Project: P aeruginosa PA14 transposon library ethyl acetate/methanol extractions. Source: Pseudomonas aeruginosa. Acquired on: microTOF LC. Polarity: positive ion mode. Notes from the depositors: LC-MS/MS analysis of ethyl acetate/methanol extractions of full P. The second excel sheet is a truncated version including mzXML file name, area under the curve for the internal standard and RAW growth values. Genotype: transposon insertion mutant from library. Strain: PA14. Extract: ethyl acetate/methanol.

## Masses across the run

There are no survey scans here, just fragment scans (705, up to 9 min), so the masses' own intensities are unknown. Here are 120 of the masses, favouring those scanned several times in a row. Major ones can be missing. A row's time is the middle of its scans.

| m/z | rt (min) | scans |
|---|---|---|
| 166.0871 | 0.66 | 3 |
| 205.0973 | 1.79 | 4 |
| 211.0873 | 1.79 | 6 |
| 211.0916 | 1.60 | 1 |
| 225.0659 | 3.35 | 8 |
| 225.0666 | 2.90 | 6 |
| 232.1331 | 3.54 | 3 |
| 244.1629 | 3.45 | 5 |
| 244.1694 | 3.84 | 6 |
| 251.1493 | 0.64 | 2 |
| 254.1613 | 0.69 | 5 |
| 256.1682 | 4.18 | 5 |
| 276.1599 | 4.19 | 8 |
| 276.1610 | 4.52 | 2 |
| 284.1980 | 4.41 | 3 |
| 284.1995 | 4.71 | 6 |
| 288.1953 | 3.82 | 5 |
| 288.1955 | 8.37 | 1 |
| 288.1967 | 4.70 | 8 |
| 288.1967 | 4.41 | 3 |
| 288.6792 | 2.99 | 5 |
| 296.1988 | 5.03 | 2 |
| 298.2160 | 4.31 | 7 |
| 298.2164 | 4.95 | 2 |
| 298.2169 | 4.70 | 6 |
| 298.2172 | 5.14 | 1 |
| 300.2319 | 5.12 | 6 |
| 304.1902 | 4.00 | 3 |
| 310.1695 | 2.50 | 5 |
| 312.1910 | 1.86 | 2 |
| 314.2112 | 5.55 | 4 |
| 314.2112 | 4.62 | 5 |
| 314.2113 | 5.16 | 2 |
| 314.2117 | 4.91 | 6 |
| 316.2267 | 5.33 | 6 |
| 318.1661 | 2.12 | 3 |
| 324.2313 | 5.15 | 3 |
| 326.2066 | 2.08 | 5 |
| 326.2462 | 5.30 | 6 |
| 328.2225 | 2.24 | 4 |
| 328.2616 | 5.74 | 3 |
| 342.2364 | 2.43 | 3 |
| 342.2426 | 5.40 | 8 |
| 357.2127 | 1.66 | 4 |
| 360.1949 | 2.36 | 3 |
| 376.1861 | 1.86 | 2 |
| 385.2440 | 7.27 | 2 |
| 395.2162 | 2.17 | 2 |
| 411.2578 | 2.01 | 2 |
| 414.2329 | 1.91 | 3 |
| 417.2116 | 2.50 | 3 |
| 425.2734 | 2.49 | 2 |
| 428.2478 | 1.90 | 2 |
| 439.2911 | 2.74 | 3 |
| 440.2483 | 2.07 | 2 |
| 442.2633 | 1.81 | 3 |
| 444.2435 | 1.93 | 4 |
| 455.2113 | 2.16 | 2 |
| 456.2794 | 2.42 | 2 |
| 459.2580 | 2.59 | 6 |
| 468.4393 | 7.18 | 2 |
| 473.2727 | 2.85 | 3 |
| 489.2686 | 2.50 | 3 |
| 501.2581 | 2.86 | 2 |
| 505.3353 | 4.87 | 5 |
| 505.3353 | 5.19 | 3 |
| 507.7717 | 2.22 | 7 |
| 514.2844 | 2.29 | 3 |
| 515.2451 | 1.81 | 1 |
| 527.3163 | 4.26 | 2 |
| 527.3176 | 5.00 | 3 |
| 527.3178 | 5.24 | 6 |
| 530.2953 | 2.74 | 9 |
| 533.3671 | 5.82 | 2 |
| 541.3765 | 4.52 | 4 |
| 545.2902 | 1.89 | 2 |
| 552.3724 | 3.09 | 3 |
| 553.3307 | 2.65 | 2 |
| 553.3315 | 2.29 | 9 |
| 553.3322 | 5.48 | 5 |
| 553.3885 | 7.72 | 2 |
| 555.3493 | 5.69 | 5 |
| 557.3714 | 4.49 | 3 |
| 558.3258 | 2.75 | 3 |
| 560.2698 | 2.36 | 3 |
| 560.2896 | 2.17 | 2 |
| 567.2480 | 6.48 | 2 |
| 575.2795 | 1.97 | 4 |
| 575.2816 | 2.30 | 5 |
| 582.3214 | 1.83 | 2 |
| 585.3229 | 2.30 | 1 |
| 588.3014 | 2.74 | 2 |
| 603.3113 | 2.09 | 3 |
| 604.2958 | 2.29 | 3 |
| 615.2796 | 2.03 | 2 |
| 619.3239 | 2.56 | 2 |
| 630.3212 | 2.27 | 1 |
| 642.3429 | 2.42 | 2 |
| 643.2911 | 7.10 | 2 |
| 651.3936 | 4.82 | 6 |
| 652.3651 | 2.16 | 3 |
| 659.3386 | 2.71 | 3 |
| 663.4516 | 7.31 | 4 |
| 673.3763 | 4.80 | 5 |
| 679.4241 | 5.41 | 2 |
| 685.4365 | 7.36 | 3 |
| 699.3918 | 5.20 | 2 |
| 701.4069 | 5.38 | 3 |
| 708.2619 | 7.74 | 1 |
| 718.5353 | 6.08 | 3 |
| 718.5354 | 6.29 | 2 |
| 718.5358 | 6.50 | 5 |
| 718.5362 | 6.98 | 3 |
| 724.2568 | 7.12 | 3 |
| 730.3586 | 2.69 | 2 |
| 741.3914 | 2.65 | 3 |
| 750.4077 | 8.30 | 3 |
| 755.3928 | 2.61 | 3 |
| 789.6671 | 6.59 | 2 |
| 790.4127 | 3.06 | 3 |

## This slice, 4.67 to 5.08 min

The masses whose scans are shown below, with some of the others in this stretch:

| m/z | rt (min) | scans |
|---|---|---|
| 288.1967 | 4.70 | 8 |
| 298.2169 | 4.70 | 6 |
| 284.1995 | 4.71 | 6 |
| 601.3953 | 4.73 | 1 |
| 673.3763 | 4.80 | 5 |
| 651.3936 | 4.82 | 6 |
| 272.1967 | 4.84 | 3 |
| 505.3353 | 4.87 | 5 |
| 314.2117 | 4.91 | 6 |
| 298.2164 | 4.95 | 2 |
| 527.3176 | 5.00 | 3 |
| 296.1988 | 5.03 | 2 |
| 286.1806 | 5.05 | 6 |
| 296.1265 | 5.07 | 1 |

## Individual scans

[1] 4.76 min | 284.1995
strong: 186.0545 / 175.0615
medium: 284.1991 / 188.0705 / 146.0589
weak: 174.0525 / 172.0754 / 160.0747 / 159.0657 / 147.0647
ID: Likely calcium adduct ion: CaC13H30N3O+.

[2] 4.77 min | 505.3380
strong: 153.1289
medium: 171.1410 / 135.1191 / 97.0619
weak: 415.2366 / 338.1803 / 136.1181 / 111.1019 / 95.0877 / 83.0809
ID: Best ion formula, uncertain: C26H49O9+. A better scan would help confirm this. Much of the strong signal is not assigned to this ion.

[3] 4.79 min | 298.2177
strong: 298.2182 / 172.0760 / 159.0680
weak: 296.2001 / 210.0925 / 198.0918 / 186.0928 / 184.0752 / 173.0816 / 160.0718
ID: Tentatively CCCCCCCCC=CCc1cc(=O)c2ccccc2[nH]1 or a related isomer (C20H27NO, [M+H]+). Likely class: Quinolines and derivatives.
Peak assignments: 172.0760: C11H10NO+ | 184.0752: C12H10NO+ | 186.0928: C12H12NO+ | 198.0918: C13H12NO+ | 298.2182: C20H28NO+ (precursor)

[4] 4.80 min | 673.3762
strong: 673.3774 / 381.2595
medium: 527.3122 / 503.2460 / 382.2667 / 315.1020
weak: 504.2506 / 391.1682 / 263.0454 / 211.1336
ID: Tentatively Rha-Rha-C10-C10, CCCCCCCC(CC(=O)O)OC(=O)CC(CCCCCCC)OC1OC(C)C(O)C(O)C1OC1OC(C)C(O)C(O)C1O or a related isomer (C32H58O13, [M+Na]+).
Peak assignments: 211.1336: C12H19O3+ | 527.3122: C24H47O12+ | 673.3774: C32H58NaO13+ (precursor)

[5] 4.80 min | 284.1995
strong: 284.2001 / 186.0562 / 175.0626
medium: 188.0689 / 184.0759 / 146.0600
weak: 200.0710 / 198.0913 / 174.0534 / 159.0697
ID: Likely calcium adduct ion: CaC13H30N3O+.

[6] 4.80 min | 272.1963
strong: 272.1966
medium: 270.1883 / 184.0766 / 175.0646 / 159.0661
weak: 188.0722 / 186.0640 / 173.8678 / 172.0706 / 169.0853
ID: Likely magnesium adduct ion: MgC13H27N3Na+. A better scan would help confirm this.

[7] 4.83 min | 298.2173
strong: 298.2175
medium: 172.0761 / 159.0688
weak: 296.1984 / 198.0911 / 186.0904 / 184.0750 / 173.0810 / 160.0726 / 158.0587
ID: Tentatively CCCCCCCCC=CCc1cc(=O)c2ccccc2[nH]1 or a related isomer (C20H27NO, [M+H]+). Likely class: Quinolines and derivatives.
Peak assignments: 158.0587: C10H8NO+ | 172.0761: C11H10NO+ | 184.0750: C12H10NO+ | 186.0904: C12H12NO+ | 198.0911: C13H12NO+ | 298.2175: C20H28NO+ (precursor)

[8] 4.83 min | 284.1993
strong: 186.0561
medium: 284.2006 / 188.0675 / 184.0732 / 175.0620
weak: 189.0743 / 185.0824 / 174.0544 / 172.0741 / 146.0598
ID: Likely calcium adduct ion: CaC13H30N3O+.

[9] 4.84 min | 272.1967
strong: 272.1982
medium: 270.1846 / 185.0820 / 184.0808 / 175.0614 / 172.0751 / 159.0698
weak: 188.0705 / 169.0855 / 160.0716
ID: Likely magnesium adduct ion: MgC13H27N3Na+. A better scan would help confirm this.

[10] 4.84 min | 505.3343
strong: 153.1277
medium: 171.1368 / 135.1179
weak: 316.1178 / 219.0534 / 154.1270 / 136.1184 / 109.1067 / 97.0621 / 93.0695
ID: Tentatively Rha-C10-C10, CCCCCCCC(CC(=O)O)OC(=O)CC(CCCCCCC)OC1OC(C)C(O)C(O)C1O or a related isomer (C26H48O9, [M+H]+).
Peak assignments: 93.0695: C7H9+ | 135.1179: C10H15+ | 153.1277: C10H17O+ | 171.1368: C10H19O2+

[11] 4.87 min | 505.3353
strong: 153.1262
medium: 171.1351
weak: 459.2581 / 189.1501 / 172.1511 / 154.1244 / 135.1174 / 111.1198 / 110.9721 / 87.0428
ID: Likely Rha-C10-C10, CCCCCCCC(CC(=O)O)OC(=O)CC(CCCCCCC)OC1OC(C)C(O)C(O)C1O or a close isomer (C26H48O9, [M+H]+). Likely class: Fatty Acyls. A better scan would help confirm this.
Peak assignments: 87.0428: C4H7O2+ | 135.1174: C10H15+ | 153.1262: C10H17O+ | 189.1501: C10H21O3+

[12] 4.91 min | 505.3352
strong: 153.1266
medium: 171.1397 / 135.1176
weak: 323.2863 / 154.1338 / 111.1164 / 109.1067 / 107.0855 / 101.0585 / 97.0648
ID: Likely Rha-C10-C10, CCCCCCCC(CC(=O)O)OC(=O)CC(CCCCCCC)OC1OC(C)C(O)C(O)C1O or a close isomer (C26H48O9, [M+H]+). Likely class: Fatty Acyls.
Peak assignments: 97.0648: C6H9O+ | 101.0585: C5H9O2+ | 107.0855: C8H11+ | 111.1164: C8H15+ | 135.1176: C10H15+ | 153.1266: C10H17O+ | 171.1397: C10H19O2+

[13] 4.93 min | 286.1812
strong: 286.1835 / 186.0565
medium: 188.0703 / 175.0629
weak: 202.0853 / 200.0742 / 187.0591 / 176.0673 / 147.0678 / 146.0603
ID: Likely calcium adduct ion: CaC15H29NNa+.

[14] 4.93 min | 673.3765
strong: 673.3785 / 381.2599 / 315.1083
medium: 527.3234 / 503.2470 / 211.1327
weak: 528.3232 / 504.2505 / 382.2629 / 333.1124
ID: Tentatively Rha-Rha-C10-C10, CCCCCCCC(CC(=O)O)OC(=O)CC(CCCCCCC)OC1OC(C)C(O)C(O)C1OC1OC(C)C(O)C(O)C1O or a related isomer (C32H58O13, [M+Na]+).

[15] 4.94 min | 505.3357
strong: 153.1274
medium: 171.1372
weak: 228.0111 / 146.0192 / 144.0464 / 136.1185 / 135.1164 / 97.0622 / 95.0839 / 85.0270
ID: Likely Rha-C10-C10, CCCCCCCC(CC(=O)O)OC(=O)CC(CCCCCCC)OC1OC(C)C(O)C(O)C1O or a close isomer (C26H48O9, [M+H]+). Likely class: Fatty Acyls.
Peak assignments: 85.0270: C4H5O2+ | 95.0839: C7H11+ | 135.1164: C10H15+ | 153.1274: C10H17O+ | 171.1372: C10H19O2+

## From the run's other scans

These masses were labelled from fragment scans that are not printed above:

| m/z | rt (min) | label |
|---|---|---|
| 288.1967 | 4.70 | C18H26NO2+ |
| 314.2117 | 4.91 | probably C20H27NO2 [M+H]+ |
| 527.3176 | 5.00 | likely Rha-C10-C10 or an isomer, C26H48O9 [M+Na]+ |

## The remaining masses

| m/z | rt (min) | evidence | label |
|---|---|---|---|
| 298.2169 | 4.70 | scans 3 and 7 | tentatively CCCCCCCCC=CCc1cc(=O)c2ccccc2[nH]1 or an isomer, C20H27NO [M+H]+ |
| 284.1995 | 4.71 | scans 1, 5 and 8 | probably a calcium adduct ion |
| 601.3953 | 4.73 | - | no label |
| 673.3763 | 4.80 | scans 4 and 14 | tentatively Rha-Rha-C10-C10 or an isomer, C32H58O13 [M+Na]+ |
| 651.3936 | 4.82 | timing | probably [M+H]+ of the molecule that gives 673.3763 (tentatively Rha-Rha-C10-C10 or an isomer) |
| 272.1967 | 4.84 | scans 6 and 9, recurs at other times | probably a magnesium adduct ion (perhaps background, or a peak's tail) |
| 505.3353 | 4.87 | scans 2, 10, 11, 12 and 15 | likely Rha-C10-C10 or an isomer, C26H48O9 [M+H]+ |
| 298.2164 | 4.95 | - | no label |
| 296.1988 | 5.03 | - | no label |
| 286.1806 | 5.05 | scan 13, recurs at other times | probably a calcium adduct ion (perhaps background, or a peak's tail) |
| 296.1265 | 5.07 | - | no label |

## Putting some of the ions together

- At 4.80 min, 2 masses probably come from one molecule, tentatively Rha-Rha-C10-C10 or an isomer (C32H58O13): 673.3763 [M+Na]+ and 651.3936 [M+H]+.